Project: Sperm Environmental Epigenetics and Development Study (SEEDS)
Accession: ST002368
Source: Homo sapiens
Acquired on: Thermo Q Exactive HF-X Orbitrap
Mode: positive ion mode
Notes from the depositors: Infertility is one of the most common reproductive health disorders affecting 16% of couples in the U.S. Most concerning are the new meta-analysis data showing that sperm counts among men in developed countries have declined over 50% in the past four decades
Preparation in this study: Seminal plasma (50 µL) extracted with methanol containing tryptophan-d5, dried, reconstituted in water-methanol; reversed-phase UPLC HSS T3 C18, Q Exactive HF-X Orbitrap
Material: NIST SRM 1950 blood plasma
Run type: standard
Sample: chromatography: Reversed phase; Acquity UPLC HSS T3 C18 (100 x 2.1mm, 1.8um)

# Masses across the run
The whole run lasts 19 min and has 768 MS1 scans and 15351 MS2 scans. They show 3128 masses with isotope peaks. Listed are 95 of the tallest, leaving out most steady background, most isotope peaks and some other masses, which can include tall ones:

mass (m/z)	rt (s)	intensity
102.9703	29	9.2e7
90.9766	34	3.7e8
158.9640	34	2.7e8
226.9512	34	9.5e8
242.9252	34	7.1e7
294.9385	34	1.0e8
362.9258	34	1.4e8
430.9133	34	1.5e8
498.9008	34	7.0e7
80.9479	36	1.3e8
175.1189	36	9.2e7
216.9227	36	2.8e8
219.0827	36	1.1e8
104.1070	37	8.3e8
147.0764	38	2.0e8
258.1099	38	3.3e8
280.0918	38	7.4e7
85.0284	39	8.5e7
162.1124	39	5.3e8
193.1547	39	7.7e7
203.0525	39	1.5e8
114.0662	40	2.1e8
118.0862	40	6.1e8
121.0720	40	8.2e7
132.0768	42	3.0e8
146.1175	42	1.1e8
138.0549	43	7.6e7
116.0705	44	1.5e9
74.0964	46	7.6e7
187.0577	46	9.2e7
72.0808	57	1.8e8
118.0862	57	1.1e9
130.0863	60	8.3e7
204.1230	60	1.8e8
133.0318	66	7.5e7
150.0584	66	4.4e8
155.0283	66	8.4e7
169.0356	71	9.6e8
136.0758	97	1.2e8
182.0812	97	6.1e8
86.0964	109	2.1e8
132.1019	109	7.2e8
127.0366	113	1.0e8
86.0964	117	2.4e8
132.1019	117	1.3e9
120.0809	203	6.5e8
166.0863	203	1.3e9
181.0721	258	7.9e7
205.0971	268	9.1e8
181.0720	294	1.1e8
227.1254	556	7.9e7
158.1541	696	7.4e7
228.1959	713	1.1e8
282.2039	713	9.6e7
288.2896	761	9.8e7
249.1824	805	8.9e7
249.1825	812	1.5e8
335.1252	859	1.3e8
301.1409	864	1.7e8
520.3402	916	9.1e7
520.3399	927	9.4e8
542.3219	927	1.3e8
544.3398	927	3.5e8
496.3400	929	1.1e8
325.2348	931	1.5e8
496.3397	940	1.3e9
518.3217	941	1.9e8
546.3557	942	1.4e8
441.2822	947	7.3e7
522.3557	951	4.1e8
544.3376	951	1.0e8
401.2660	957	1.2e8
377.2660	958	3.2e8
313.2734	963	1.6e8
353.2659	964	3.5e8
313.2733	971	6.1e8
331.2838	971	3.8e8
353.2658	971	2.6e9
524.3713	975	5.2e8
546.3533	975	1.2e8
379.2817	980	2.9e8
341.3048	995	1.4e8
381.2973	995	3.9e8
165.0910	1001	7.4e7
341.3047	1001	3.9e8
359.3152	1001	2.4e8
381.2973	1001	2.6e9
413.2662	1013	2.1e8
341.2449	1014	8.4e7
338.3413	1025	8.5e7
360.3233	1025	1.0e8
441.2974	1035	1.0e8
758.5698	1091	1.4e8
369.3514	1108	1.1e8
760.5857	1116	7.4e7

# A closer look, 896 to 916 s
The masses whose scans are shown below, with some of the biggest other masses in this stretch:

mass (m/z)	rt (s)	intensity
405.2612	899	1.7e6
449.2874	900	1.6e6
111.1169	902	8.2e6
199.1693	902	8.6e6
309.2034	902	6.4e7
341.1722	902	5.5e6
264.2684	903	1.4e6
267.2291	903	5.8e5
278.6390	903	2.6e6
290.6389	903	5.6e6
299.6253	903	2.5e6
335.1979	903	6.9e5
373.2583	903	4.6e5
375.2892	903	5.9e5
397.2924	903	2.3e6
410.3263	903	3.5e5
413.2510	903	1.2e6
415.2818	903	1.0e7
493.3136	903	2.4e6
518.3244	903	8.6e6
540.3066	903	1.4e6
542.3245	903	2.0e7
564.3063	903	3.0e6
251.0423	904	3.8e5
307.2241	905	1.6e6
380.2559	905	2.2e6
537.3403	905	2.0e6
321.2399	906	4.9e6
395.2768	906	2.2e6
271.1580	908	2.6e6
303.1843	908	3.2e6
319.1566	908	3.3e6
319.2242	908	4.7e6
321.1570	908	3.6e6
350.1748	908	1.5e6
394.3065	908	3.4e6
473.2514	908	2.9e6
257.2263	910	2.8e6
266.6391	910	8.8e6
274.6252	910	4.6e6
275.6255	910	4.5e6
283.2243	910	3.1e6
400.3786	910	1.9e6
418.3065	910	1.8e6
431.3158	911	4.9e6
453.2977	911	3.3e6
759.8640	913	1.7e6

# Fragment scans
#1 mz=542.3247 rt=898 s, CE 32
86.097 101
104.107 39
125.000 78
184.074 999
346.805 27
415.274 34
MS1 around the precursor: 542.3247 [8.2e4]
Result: [M+H]+ of LPC 20:5, C28H48NO7P (rule-based lipid annotation).
Assigned peaks:
  86.097 C5H12N+
  125.000 C2H6O4P+
  184.074 C5H15NO4P+

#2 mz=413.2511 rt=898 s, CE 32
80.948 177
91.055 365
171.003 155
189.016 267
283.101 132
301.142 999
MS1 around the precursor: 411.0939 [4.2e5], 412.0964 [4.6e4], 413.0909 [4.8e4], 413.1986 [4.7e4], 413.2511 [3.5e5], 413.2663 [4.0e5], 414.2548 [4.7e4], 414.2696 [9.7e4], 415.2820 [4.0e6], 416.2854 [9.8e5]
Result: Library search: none. No confident formula. Low-mass fragments fit 91.055 C7H7+. Often a marker: 91.055 (benzyl or tropylium); isomers are possible. The spectrum may be mixed.

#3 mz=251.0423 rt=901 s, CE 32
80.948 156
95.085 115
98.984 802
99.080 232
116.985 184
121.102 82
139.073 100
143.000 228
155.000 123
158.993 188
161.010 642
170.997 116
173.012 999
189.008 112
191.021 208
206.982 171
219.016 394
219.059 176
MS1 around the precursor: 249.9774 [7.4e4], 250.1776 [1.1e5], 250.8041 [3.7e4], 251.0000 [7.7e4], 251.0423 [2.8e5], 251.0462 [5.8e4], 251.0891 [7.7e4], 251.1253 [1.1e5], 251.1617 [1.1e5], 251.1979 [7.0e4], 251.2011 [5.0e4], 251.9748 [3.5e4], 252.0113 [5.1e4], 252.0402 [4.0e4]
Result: Likely metal adduct ion. Estimated probability 0.53. The spectrum may be mixed.

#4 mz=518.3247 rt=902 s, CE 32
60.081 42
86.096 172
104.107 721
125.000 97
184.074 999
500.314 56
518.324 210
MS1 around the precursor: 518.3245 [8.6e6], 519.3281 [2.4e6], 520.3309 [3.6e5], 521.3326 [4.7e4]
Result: Fragments are those of a lysophosphatidylcholine. Mass fits LPC 18:3, C26H48NO7P, as [M+H]+. The chain is known only by its carbons and double bonds.
Assigned peaks:
  60.081 C3H10N+
  86.096 C5H12N+
  104.107 C5H14NO+
  125.000 C2H6O4P+
  184.074 C5H15NO4P+
  500.314 C26H47NO6P+ loss of H2O
  518.324 C26H49NO7P+ precursor

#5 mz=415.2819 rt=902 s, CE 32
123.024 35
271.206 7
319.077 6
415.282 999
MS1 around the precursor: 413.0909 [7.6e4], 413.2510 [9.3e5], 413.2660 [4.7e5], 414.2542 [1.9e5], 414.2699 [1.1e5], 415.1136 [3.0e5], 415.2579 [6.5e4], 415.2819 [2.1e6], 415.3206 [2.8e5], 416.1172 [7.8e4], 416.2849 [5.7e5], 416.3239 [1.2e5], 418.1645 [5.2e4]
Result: Best ion formula, uncertain: C24H40NaO4+. This ion alone may not settle the call.

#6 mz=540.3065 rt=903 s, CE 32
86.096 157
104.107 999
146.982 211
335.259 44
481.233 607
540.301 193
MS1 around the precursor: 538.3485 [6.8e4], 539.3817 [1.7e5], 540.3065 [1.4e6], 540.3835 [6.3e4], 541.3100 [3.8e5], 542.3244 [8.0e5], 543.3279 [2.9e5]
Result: Comes out with scan 4, and together they fit one molecule, C26H48NO7P, as [M+H]+ there and [M+Na]+ here. So this ion is probably C26H48NNaO7P+.
Assigned peaks:
  86.096 C5H12N+
  104.107 C5H14NO+
  146.982 C2H5NaO4P+
  335.259 C21H35O3+
  481.233 C23H39NaO7P+ loss of C3H9N
  540.301 C26H48NNaO7P+ precursor

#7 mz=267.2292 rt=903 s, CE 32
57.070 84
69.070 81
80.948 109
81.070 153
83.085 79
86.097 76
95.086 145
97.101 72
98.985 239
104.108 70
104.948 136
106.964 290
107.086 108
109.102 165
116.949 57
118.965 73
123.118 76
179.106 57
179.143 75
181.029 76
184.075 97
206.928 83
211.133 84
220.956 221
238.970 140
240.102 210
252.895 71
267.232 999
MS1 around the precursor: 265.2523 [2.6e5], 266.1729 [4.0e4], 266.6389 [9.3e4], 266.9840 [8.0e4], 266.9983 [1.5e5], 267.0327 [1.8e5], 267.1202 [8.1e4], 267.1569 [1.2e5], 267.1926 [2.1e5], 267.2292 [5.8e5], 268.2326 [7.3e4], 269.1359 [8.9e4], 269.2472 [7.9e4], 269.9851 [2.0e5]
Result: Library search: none. No confident formula. Low-mass fragments fit 57.070 C4H9+. The spectrum may be mixed.

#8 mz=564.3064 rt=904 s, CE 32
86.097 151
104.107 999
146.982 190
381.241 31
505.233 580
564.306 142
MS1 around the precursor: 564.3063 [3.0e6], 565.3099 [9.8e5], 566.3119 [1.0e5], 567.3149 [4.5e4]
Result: Comes out with scan 1, and the two masses fit one molecule, C28H48NO7P, as [M+H]+ there and [M+Na]+ here. A weak lead: LPC 20:5, C28H48NO7P, [M+Na]+. Estimated probability 0.51.
Assigned peaks:
  86.097 C5H12N+
  104.107 C5H14NO+
  146.982 C2H5NaO4P+
  505.233 C25H39NaO7P+ loss of C3H9N
  564.306 C28H48NNaO7P+ precursor

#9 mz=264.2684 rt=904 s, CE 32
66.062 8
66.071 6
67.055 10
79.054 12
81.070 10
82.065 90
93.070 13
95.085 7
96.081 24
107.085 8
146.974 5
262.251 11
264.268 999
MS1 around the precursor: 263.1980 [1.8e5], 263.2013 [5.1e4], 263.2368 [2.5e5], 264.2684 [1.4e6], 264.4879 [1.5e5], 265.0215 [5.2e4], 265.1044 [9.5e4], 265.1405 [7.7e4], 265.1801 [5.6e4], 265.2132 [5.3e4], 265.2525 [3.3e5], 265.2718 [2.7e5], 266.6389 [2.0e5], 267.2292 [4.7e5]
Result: Composition C18H34N+; not identified further. Estimated probability 0.96.
Assigned peaks:
  67.055 C5H7+
  79.054 C6H7+
  81.070 C6H9+
  82.065 C5H8N+
  93.070 C7H9+
  95.085 C7H11+
  96.081 C6H10N+
  107.085 C8H11+
  264.268 C18H34N+ precursor

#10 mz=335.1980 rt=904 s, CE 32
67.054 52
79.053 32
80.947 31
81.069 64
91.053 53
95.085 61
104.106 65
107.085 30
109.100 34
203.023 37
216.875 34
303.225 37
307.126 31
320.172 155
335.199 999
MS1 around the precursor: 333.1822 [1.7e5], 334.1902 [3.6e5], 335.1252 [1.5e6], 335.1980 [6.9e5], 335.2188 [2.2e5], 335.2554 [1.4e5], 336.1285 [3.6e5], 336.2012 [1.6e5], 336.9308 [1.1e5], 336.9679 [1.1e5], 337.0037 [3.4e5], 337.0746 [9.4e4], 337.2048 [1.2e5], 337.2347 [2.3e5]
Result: Composition C21H28NaO2+; not identified further. The spectrum may be mixed.

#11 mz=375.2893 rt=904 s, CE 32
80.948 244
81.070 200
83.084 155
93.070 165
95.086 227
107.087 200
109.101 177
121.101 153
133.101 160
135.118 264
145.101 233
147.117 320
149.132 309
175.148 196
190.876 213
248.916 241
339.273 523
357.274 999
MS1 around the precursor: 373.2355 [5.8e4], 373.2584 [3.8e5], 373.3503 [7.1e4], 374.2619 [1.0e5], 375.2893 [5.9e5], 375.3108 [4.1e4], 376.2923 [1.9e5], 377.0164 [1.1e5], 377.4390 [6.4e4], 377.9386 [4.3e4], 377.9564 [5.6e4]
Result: Composition C24H39O3+; not identified further.

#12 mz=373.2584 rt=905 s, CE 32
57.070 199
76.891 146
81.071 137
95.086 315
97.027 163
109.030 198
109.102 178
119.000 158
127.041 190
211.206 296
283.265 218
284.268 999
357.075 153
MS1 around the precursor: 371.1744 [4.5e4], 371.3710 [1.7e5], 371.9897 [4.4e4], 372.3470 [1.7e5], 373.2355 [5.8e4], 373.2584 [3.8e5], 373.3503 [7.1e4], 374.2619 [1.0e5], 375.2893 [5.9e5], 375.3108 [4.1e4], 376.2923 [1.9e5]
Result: Composition C20H37O6+; not identified further. This scan alone may not settle the call.

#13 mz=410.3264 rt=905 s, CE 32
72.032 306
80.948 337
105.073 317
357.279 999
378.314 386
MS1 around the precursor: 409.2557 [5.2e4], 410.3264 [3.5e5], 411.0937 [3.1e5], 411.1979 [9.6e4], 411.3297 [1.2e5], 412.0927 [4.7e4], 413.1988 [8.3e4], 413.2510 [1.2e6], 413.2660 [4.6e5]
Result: [M+NH4]+ of C24H40O4; a weak lead is Hyodeoxycholic acid, CC(CCC(=O)O)C1CCC2C3CC(O)C4CC(O)CCC4(C)C3CCC12C or something close to it.

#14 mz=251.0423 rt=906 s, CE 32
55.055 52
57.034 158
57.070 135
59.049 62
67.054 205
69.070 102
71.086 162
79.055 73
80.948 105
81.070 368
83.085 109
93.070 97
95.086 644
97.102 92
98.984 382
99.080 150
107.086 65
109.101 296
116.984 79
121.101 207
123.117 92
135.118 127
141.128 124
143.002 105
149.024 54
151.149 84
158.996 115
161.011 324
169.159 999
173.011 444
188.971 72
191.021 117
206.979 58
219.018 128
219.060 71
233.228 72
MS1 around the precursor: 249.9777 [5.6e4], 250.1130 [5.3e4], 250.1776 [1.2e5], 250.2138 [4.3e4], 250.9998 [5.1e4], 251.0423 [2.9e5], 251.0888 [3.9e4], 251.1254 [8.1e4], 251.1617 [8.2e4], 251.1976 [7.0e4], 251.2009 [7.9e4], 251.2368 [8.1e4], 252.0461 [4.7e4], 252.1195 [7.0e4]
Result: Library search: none. No confident formula. Low-mass fragments fit 99.080 C6H11O+, 71.086 C5H11+, 69.070 C5H9+, 67.054 C5H7+, 59.049 C3H7O+, 57.070 C4H9+, 57.034 C3H5O+. The spectrum may be mixed.

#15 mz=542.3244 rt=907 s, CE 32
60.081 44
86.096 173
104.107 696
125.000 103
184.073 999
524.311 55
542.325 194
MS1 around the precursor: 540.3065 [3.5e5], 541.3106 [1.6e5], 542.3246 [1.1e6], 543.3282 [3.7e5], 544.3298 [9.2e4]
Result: Level 3: LPC 20:5 | C28H48NO7P | [M+H]+.
Assigned peaks:
  60.081 C3H10N+
  86.096 C5H12N+
  104.107 C5H14NO+
  125.000 C2H6O4P+
  184.073 C5H15NO4P+
  542.325 C28H49NO7P+ precursor

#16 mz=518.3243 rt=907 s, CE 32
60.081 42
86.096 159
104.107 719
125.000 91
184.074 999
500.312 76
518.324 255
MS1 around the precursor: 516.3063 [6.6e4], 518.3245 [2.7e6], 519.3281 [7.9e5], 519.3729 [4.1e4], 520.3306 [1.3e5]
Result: Level 3: LPC 18:3 | C26H48NO7P | [M+H]+. The chain is known only by its carbons and double bonds.
Assigned peaks:
  60.081 C3H10N+
  86.096 C5H12N+
  104.107 C5H14NO+
  125.000 C2H6O4P+
  184.074 C5H15NO4P+
  500.312 C26H47NO6P+ loss of H2O
  518.324 C26H49NO7P+ precursor

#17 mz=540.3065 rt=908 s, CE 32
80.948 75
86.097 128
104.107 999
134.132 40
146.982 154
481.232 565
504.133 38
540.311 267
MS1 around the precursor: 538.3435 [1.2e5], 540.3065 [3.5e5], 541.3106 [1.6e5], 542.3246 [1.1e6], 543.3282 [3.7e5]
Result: Comes out with scan 4, and together they fit one molecule, C26H48NO7P, as [M+H]+ there and [M+Na]+ here. So this ion is probably C26H48NNaO7P+.
Assigned peaks:
  86.097 C5H12N+
  104.107 C5H14NO+
  146.982 C2H5NaO4P+
  481.232 C23H39NaO7P+ loss of C3H9N
  540.311 C26H48NNaO7P+ precursor

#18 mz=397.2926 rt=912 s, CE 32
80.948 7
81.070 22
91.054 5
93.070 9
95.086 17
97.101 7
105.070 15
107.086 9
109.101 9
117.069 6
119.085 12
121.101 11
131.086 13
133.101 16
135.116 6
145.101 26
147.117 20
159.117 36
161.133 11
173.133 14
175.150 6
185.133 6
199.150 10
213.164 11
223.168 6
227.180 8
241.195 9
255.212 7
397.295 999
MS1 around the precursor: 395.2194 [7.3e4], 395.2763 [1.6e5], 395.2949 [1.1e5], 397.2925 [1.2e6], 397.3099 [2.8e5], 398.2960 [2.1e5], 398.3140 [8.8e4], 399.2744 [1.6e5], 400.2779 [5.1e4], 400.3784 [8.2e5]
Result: Best ion formula, uncertain: C23H41O5+. Estimated probability 0.79.
Assigned peaks:
  81.070 C6H9+
  91.054 C7H7+
  93.070 C7H9+
  95.086 C7H11+
  97.101 C7H13+
  105.070 C8H9+
  107.086 C8H11+
  109.101 C8H13+
  117.069 C9H9+
  119.085 C9H11+
  121.101 C9H13+
  131.086 C10H11+
  133.101 C10H13+
  135.116 C10H15+
  145.101 C11H13+
  147.117 C11H15+
  159.117 C12H15+
  161.133 C12H17+
  173.133 C13H17+
  185.133 C14H17+
  213.164 C16H21+
  397.295 C23H41O5+ precursor

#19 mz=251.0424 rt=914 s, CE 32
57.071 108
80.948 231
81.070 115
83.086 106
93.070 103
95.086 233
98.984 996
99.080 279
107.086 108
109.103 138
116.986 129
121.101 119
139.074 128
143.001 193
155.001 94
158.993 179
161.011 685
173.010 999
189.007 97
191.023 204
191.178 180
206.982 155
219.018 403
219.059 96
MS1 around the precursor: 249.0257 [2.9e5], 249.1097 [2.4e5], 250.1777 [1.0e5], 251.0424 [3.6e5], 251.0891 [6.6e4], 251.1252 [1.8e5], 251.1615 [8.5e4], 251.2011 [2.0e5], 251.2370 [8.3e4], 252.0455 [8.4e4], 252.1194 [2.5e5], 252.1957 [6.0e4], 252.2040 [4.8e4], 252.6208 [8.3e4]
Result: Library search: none. No confident formula. Low-mass fragments fit 99.080 C6H11O+. The spectrum may be mixed.

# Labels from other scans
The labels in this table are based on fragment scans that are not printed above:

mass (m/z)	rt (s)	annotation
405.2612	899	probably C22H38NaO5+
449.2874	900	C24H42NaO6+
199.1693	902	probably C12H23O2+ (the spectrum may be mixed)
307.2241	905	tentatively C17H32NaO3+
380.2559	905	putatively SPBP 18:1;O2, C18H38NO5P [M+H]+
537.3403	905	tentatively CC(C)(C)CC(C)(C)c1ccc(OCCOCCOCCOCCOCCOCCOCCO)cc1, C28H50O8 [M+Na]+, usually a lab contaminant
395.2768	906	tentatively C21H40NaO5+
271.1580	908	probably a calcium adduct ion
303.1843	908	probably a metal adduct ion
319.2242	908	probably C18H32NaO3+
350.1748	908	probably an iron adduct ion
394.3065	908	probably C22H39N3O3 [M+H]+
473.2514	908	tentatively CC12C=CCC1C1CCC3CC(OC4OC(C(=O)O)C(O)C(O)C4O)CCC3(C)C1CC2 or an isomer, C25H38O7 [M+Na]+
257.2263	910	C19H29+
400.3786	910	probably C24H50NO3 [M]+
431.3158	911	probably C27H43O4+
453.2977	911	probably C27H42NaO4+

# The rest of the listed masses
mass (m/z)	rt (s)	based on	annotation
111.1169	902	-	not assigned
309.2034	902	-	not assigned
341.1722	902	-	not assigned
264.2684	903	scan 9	C18H34N+
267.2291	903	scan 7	not assigned
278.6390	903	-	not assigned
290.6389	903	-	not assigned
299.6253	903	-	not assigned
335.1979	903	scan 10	probably C21H28NaO2+ (the spectrum may be mixed)
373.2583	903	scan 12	probably C20H37O6+
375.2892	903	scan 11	probably C24H39O3+
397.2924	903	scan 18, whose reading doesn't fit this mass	not assigned
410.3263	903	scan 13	tentatively Hyodeoxycholic acid or an isomer, C24H40O4 [M+NH4]+
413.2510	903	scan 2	not assigned
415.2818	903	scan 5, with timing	probably [M+Na]+ of the molecule that gives 410.3263 (tentatively Hyodeoxycholic acid or an isomer)
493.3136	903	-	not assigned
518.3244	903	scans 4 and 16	LPC 18:3, C26H48NO7P [M+H]+
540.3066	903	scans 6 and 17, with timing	probably [M+Na]+ of the molecule that gives 518.3244 (LPC 18:3)
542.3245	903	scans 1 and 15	LPC 20:5, C28H48NO7P [M+H]+
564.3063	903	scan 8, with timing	probably [M+Na]+ of the molecule that gives 542.3245 (LPC 20:5)
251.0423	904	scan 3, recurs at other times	probably a metal adduct ion (perhaps background, or a peak's tail)
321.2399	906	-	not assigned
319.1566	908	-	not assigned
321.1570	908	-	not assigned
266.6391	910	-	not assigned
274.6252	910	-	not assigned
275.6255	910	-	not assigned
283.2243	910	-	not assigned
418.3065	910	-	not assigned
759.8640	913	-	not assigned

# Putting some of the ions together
- At 903 s, 2 masses probably come from one molecule, LPC 20:5 (C28H48NO7P): 542.3245 [M+H]+ and 564.3063 [M+Na]+.
- At 903 s, 2 masses probably come from one molecule, LPC 18:3 (C26H48NO7P): 518.3244 [M+H]+ and 540.3066 [M+Na]+.
- At 903 s, 2 masses probably come from one molecule, tentatively Hyodeoxycholic acid or an isomer (C24H40O4): 410.3263 [M+NH4]+ and 415.2818 [M+Na]+.